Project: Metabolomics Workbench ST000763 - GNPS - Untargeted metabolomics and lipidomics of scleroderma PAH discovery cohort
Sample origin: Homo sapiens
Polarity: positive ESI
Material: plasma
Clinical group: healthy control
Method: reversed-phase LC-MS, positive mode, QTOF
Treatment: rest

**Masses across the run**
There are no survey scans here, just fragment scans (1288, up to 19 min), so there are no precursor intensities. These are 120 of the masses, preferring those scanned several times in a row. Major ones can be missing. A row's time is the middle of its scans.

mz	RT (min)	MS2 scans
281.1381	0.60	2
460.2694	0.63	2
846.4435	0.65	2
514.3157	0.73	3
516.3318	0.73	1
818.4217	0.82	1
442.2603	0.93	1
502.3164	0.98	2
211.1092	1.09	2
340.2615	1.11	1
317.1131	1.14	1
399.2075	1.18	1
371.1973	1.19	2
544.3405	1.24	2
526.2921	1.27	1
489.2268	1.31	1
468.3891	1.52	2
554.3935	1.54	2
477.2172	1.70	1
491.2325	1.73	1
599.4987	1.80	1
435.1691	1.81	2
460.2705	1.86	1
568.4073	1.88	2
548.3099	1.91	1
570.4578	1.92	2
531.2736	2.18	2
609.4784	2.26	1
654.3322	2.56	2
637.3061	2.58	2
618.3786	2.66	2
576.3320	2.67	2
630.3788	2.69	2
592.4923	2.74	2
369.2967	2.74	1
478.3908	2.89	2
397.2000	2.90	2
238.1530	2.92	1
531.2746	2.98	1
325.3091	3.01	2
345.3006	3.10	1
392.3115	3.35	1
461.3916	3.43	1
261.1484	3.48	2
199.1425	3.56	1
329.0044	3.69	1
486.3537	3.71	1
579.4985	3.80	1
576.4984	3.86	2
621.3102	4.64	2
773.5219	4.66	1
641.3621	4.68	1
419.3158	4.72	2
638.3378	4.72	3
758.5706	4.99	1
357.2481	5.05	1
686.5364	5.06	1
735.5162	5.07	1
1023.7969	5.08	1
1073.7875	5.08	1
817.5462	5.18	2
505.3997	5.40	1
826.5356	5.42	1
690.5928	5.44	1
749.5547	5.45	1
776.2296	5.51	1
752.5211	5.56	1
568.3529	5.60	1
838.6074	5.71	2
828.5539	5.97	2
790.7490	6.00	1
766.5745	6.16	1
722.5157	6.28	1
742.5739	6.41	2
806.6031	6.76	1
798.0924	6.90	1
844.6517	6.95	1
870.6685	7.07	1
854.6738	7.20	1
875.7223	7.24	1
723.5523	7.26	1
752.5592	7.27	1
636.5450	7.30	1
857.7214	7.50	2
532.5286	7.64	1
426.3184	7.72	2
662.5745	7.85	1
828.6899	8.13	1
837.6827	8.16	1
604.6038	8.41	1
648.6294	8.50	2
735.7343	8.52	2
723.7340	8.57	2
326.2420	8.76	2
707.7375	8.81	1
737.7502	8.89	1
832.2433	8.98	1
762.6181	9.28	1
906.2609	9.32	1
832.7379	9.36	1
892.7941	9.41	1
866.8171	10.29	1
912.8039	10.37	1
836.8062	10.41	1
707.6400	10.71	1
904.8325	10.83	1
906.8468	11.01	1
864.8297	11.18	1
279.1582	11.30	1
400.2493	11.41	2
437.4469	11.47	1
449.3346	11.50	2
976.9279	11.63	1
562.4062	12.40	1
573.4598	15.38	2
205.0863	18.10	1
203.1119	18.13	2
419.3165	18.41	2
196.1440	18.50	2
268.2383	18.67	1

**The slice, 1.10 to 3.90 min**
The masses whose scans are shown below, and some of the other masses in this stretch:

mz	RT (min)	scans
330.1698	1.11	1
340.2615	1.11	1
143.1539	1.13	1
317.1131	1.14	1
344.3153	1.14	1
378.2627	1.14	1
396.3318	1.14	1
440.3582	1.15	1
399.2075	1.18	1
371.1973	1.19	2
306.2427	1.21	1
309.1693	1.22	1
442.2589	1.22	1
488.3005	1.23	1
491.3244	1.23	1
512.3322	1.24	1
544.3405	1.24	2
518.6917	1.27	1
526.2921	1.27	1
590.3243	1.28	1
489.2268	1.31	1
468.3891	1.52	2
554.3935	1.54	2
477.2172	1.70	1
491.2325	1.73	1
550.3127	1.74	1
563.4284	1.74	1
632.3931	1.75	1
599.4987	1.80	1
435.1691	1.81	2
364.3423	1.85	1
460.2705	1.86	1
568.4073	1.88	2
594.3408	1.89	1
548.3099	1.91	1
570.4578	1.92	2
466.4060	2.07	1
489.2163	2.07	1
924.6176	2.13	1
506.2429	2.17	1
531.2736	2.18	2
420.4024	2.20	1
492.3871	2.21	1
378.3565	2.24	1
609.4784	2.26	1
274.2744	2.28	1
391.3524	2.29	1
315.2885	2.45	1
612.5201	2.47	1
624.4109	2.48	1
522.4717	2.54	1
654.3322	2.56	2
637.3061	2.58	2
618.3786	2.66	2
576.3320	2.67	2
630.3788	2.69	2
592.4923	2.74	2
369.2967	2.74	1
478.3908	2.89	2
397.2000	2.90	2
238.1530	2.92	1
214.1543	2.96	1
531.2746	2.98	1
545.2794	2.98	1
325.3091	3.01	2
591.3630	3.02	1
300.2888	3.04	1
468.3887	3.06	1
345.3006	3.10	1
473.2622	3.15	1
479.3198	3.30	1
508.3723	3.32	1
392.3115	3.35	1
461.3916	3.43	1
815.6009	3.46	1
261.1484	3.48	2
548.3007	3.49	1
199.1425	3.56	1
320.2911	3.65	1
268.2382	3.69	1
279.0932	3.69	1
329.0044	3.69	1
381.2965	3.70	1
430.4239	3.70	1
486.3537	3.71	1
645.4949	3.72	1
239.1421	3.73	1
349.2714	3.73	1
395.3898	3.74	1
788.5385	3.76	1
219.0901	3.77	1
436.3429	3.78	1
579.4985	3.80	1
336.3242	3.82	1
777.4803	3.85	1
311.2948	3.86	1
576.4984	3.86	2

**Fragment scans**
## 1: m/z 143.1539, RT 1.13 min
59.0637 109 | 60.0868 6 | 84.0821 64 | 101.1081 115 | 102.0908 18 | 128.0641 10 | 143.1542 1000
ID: Mass differences fit C3H6 to 101.1081. Likely formula C8H18N2 ([M+H]+, ion C8H19N2+).

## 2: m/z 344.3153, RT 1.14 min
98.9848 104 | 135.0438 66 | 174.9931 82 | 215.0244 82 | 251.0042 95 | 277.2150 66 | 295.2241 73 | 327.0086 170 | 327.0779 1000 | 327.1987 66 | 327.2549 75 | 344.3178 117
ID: Best ion formula, uncertain: C20H42NO3+. Much of the strong signal is not assigned to this ion.

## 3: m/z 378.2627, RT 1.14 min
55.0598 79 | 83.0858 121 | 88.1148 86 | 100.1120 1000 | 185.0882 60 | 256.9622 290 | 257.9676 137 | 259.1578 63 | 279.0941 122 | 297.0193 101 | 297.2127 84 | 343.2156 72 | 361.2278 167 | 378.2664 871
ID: Likely formula C22H35NO4 ([M+H]+, ion C22H36NO4+). A better scan would help confirm this. (p = 0.79).
Possible structures for C22H35NO4 [M+H]+ (probability):
  CCCCCCCCOC(=O)c1ccccc1C(=O)OCCN(CC)CC 0.14
  other 0.86

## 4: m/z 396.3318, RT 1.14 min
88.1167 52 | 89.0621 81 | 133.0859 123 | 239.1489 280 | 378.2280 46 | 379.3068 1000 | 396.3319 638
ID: Mass differences fit NH3 to 379.3068. [M+NH4]+ of C20H42O6; a weak lead is 2-[2-[2-[2-(2-decoxyethoxy)ethoxy]ethoxy]ethoxy]ethanol, CCCCCCCCCCOCCOCCOCCOCCOCCO or something close to it. (p = 0.50).
Possible structures for C20H42O6 [M+NH4]+ (probability):
  2-[2-[2-[2-(2-decoxyethoxy)ethoxy]ethoxy]ethoxy]ethanol, CCCCCCCCCCOCCOCCOCCOCCOCCO 0.35
  CC(C)CCCCCCCOCCOCCOCCOCCOCCO 0.11
  CCCCCCC(C)CCOCCOCCOCCOCCOCCO 0.05
  CCCCC(C)CCCCOCCOCCOCCOCCOCCO 0.05
  CCCCCCCC(C)COCCOCCOCCOCCOCCO 0.05
  other 0.39

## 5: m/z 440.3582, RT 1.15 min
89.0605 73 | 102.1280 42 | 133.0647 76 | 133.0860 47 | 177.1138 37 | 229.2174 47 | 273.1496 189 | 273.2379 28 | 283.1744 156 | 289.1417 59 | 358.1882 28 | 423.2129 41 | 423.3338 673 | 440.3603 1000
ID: Mass differences fit NH3 to 423.3338. [M+NH4]+ of C22H46O7; a weak lead is CCCCCCCCCCOCCOCCOCCOCCOCCOCCO or something close to it. (p = 0.55)

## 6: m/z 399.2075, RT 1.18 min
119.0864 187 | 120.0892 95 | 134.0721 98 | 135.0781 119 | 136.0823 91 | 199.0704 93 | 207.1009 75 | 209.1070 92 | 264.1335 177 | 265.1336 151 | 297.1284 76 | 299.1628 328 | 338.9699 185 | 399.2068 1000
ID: Fragments with one fitting formula: 119.0864 C9H11+.

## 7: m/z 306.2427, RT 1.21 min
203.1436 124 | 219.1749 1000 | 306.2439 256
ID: Ion formula C19H32NO2+; adduct and structure open. A better scan would help confirm this. (p = 0.98)

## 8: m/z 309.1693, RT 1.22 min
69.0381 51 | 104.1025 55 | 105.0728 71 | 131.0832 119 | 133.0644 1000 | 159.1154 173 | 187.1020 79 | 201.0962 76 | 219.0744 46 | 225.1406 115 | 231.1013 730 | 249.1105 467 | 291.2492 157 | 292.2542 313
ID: Best ion formula, uncertain: C17H25O5+. A better scan would help confirm this. (p = 0.73)

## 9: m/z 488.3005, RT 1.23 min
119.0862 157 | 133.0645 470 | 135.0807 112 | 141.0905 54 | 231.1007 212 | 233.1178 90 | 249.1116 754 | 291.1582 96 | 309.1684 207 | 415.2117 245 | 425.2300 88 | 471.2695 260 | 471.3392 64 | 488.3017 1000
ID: Best ion formula, uncertain: C28H42NO6+. (p = 0.89)

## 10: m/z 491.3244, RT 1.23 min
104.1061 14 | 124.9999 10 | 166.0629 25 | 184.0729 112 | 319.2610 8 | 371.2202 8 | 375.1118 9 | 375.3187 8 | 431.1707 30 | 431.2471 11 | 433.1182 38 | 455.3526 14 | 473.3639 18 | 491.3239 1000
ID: Likely the lipid SM 19:2;O2 (C24H47N2O6P, [M+H]+). (p = 0.73)

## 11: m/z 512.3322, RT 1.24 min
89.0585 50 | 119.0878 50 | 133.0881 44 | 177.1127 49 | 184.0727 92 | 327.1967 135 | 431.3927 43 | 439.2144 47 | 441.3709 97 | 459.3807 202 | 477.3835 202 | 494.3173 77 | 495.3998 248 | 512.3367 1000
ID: Ion formula C24H51NO8P+; adduct and structure open. A better scan would help confirm this.

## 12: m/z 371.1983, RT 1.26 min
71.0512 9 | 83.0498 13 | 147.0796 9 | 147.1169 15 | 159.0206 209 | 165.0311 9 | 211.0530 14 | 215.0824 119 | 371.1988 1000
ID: Reads as metal adduct ion. (p = 0.51)

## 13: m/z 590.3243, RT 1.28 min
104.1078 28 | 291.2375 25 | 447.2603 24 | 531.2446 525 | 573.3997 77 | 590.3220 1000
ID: Best ion formula, uncertain: C30H50NNaO7P+. A better scan would help confirm this.

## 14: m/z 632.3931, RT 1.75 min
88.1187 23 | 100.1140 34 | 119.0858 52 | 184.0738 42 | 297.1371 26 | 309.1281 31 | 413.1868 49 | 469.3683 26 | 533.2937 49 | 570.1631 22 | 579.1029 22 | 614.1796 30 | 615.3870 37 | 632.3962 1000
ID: Fragments with one fitting formula: 119.0858 C9H11+.

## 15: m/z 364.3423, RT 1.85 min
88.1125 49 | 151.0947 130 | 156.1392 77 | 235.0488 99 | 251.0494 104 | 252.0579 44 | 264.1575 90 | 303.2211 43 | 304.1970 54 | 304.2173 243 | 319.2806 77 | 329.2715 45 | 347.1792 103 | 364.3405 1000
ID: Fragments with one fitting formula: 156.1392 C9H18NO+, 88.1125 C5H14N+.

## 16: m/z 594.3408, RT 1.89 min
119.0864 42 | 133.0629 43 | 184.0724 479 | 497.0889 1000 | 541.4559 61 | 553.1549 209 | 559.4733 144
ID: Best ion formula, uncertain: C28H53NO10P+.

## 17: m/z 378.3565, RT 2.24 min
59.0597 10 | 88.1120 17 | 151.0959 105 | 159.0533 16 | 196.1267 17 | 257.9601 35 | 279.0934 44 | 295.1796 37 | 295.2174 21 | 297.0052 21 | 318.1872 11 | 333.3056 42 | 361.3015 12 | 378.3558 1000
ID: Fragments with one fitting formula: 88.1120 C5H14N+, 59.0597 C2H7N2+.

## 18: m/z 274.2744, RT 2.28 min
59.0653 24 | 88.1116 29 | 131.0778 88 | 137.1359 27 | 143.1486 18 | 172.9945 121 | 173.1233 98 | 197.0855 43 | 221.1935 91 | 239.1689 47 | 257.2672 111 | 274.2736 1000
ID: Best ion formula, uncertain: C16H36NO2+.

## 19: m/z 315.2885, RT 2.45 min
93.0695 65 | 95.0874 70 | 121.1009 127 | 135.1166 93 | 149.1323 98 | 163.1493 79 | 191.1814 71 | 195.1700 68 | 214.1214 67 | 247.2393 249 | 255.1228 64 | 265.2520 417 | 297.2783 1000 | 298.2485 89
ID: Mass differences fit H2O to 297.2783. Likely formula C19H38O3 ([M+H]+, ion C19H39O3+). (p = 0.96). Class: Fatty Acyls.
Possible structures for C19H38O3 [M+H]+ (probability):
  methyl 11-hydroxyoctadecanoate, CCCCCCCC(O)CCCCCCCCCC(=O)OC 0.09
  methyl 13-hydroxyoctadecanoate, CCCCCC(O)CCCCCCCCCCCC(=O)OC 0.06
  methyl 6-hydroxyoctadecanoate, CCCCCCCCCCCCC(O)CCCCC(=O)OC 0.05
  Octadecanoic acid, 7-hydroxy-, methyl ester, CCCCCCCCCCCC(O)CCCCCC(=O)OC 0.05
  methyl (9R)-9-hydroxyoctadecanoate, CCCCCCCCCC(O)CCCCCCCC(=O)OC 0.04
  other 0.71

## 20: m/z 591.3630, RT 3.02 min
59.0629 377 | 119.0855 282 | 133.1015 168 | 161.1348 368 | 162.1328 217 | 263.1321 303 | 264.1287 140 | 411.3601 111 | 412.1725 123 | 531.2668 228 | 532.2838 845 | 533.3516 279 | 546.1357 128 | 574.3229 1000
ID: Fragments with one fitting formula: 133.1015 C10H13+, 119.0855 C9H11+.

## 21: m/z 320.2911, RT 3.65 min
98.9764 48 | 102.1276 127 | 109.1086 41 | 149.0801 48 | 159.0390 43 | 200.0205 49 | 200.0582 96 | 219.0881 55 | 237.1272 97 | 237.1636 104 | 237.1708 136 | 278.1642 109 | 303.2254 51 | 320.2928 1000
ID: Fragments with one fitting formula: 102.1276 C6H16N+.

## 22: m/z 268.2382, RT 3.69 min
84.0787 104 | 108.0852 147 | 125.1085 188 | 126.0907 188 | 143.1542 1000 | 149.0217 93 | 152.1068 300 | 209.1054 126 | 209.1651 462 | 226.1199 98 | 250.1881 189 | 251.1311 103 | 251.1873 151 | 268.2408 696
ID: Mass differences fit C3H9N to 209.1651. Fragments with one fitting formula: 143.1542 C8H19N2+. Formula candidates: C15H30N3O+ 0.13.

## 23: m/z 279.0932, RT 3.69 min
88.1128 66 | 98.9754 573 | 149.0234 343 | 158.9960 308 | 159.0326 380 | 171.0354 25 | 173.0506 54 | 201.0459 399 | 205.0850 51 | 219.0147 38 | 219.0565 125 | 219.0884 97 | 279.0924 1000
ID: Mass differences fit C6H6 to 201.0459. Ion formula C18H16OP+; adduct and structure open. Much of the strong signal is not assigned to this ion.

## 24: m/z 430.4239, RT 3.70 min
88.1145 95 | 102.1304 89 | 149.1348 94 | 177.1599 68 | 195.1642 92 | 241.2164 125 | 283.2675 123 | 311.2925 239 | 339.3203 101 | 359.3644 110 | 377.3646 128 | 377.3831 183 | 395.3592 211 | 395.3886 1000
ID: Mass differences fit H2O + NH3 to 395.3886. Ion formula C26H56NO3+; adduct and structure open. A better scan would help confirm this.

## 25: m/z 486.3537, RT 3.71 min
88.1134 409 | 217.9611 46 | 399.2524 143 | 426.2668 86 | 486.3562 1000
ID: Best ion formula, uncertain: C28H49NNaO4+. Another ion of the same compound would help confirm this.

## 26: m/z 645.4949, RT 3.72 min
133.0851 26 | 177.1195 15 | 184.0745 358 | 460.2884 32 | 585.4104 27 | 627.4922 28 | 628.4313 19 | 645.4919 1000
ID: Lipid: SM 30:2;O2 (C35H69N2O6P, [M+H]+). Sum composition; the individual chains are not resolved.

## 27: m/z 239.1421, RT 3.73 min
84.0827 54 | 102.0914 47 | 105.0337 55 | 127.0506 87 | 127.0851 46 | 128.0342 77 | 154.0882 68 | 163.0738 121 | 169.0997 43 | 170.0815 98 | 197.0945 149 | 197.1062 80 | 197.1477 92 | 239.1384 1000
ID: Mass differences fit C3H6 to 197.0945.

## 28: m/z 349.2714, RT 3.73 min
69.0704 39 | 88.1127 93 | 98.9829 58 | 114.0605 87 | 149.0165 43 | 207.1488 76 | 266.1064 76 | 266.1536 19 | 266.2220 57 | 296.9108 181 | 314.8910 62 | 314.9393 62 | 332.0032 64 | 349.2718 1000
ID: Fragments with one fitting formula: 88.1127 C5H14N+, 69.0704 C5H9+.

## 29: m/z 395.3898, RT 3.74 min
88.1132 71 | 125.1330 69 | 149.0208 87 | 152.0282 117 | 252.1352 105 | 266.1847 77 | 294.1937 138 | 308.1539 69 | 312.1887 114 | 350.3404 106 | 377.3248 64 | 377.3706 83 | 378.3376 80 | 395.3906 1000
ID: Fragments with one fitting formula: 125.1330 C9H17+.

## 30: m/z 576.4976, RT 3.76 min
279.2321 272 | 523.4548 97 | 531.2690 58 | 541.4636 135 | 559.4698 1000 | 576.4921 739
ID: Mass differences fit NH3 to 559.4698, H2O + NH3 to 541.4636. Formula candidates: C36H66NO4+ 0.91. If right, neutral C36H62O4, [M+NH4]+.

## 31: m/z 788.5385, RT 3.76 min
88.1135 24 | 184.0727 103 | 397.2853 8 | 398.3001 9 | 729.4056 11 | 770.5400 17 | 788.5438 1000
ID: Best ion formula, uncertain: C42H79NO10P+. A better scan would help confirm this. (p = 0.70)

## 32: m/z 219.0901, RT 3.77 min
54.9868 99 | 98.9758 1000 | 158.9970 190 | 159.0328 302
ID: Reads as metal adduct ion. (p = 0.71)

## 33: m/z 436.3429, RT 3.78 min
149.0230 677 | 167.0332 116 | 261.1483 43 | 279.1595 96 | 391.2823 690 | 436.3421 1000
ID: Likely formula C26H42O4 ([M+NH4]+, ion C26H46NO4+). (p = 0.94) Class: Benzene and substituted derivatives.

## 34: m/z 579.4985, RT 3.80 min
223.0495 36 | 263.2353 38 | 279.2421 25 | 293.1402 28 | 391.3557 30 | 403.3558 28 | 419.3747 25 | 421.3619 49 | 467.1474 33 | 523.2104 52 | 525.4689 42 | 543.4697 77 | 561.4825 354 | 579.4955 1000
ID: Mass differences fit 3 H2O to 525.4689. Best ion formula, uncertain: C36H67O5+.

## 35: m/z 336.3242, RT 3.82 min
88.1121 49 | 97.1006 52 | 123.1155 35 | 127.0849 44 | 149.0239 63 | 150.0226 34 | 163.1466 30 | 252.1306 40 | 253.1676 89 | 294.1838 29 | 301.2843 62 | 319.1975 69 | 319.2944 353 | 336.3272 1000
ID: Ion formula C22H42NO+; adduct and structure open. A better scan would help confirm this.

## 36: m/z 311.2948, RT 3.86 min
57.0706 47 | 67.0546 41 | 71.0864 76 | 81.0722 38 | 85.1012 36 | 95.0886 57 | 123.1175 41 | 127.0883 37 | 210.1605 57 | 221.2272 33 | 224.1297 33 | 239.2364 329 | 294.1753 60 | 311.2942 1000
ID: Ion formula C20H39O2+; adduct and structure open. (p = 0.98).
Possible structures for C20H40O3 [M+H-H2O]+ (probability):
  3-hydroxybutyl hexadecanoate, CCCCCCCCCCCCCCCC(=O)OCCC(C)O 0.07
  2-hydroxybutyl hexadecanoate, CCCCCCCCCCCCCCCC(=O)OCC(O)CC 0.05
  other 0.88

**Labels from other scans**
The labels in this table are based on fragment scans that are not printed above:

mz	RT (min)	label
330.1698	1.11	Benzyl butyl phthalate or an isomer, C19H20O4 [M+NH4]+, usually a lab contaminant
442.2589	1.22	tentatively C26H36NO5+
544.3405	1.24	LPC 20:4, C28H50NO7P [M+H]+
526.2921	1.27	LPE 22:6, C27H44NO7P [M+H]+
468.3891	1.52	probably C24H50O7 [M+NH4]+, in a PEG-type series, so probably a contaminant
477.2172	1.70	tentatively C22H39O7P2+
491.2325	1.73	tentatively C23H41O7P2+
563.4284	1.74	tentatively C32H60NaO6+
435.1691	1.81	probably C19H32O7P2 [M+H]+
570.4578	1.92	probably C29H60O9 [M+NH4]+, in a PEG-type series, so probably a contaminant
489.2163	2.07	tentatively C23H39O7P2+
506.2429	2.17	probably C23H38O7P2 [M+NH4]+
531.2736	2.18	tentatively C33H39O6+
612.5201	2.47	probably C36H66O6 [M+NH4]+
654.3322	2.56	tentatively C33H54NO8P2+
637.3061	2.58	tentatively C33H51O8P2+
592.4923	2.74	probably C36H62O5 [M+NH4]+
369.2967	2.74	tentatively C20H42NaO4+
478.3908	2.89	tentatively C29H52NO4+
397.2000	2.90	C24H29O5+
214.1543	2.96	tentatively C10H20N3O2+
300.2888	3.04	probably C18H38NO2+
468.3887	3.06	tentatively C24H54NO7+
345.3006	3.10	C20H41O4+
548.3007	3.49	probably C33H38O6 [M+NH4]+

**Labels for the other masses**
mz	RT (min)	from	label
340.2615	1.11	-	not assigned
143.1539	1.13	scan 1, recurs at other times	probably C8H18N2 [M+H]+ (perhaps background, or a peak's tail)
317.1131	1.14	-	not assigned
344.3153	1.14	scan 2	tentatively C20H42NO3+ (the spectrum may be mixed)
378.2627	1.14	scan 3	probably C22H35NO4 [M+H]+
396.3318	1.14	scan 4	tentatively 2-[2-[2-[2-(2-decoxyethoxy)ethoxy]ethoxy]ethoxy]ethanol or an isomer, C20H42O6 [M+NH4]+, usually a lab contaminant
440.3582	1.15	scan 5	tentatively CCCCCCCCCCOCCOCCOCCOCCOCCOCCO or an isomer, C22H46O7 [M+NH4]+, usually a lab contaminant
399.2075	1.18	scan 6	not assigned
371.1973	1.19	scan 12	probably a metal adduct ion
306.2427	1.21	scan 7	probably C19H32NO2+
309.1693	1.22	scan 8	tentatively C17H25O5+
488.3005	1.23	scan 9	tentatively C28H42NO6+
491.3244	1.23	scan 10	likely SM 19:2;O2, C24H47N2O6P [M+H]+
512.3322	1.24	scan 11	probably C24H51NO8P+
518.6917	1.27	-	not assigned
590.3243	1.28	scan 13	tentatively C30H50NNaO7P+
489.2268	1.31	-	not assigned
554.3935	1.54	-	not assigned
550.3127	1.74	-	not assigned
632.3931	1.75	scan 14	not assigned
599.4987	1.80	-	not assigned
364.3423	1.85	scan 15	not assigned
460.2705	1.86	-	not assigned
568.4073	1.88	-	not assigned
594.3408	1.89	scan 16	tentatively C28H53NO10P+
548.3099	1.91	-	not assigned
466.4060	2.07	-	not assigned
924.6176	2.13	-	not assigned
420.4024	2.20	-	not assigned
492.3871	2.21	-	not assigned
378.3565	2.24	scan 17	not assigned
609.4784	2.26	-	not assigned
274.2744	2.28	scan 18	tentatively C16H36NO2+
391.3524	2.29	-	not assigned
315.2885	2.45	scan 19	probably C19H38O3 [M+H]+
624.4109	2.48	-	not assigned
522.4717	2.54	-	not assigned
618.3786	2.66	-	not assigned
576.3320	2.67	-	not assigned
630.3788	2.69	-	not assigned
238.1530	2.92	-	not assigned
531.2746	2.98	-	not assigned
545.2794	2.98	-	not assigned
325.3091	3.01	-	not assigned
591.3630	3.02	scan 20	not assigned
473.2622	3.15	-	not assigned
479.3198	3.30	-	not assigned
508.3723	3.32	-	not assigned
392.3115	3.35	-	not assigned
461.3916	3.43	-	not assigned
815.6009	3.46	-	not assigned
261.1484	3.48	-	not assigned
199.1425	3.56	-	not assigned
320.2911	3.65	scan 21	not assigned
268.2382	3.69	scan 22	not assigned
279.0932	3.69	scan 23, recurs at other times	probably C18H16OP+ (the spectrum may be mixed) (perhaps background, or a peak's tail)
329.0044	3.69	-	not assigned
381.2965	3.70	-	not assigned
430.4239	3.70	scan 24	probably C26H56NO3+
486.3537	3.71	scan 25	tentatively C28H49NNaO4+
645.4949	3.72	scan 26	SM 30:2;O2, C35H69N2O6P [M+H]+
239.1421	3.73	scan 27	not assigned
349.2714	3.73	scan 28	not assigned
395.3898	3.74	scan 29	not assigned
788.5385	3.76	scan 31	tentatively C42H79NO10P+
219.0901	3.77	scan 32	probably a metal adduct ion
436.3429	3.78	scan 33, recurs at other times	probably C26H42O4 [M+NH4]+ (perhaps background, or a peak's tail)
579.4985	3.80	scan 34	tentatively C36H67O5+
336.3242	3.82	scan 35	probably C22H42NO+
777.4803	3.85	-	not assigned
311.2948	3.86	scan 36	C20H39O2+
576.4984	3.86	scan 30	not assigned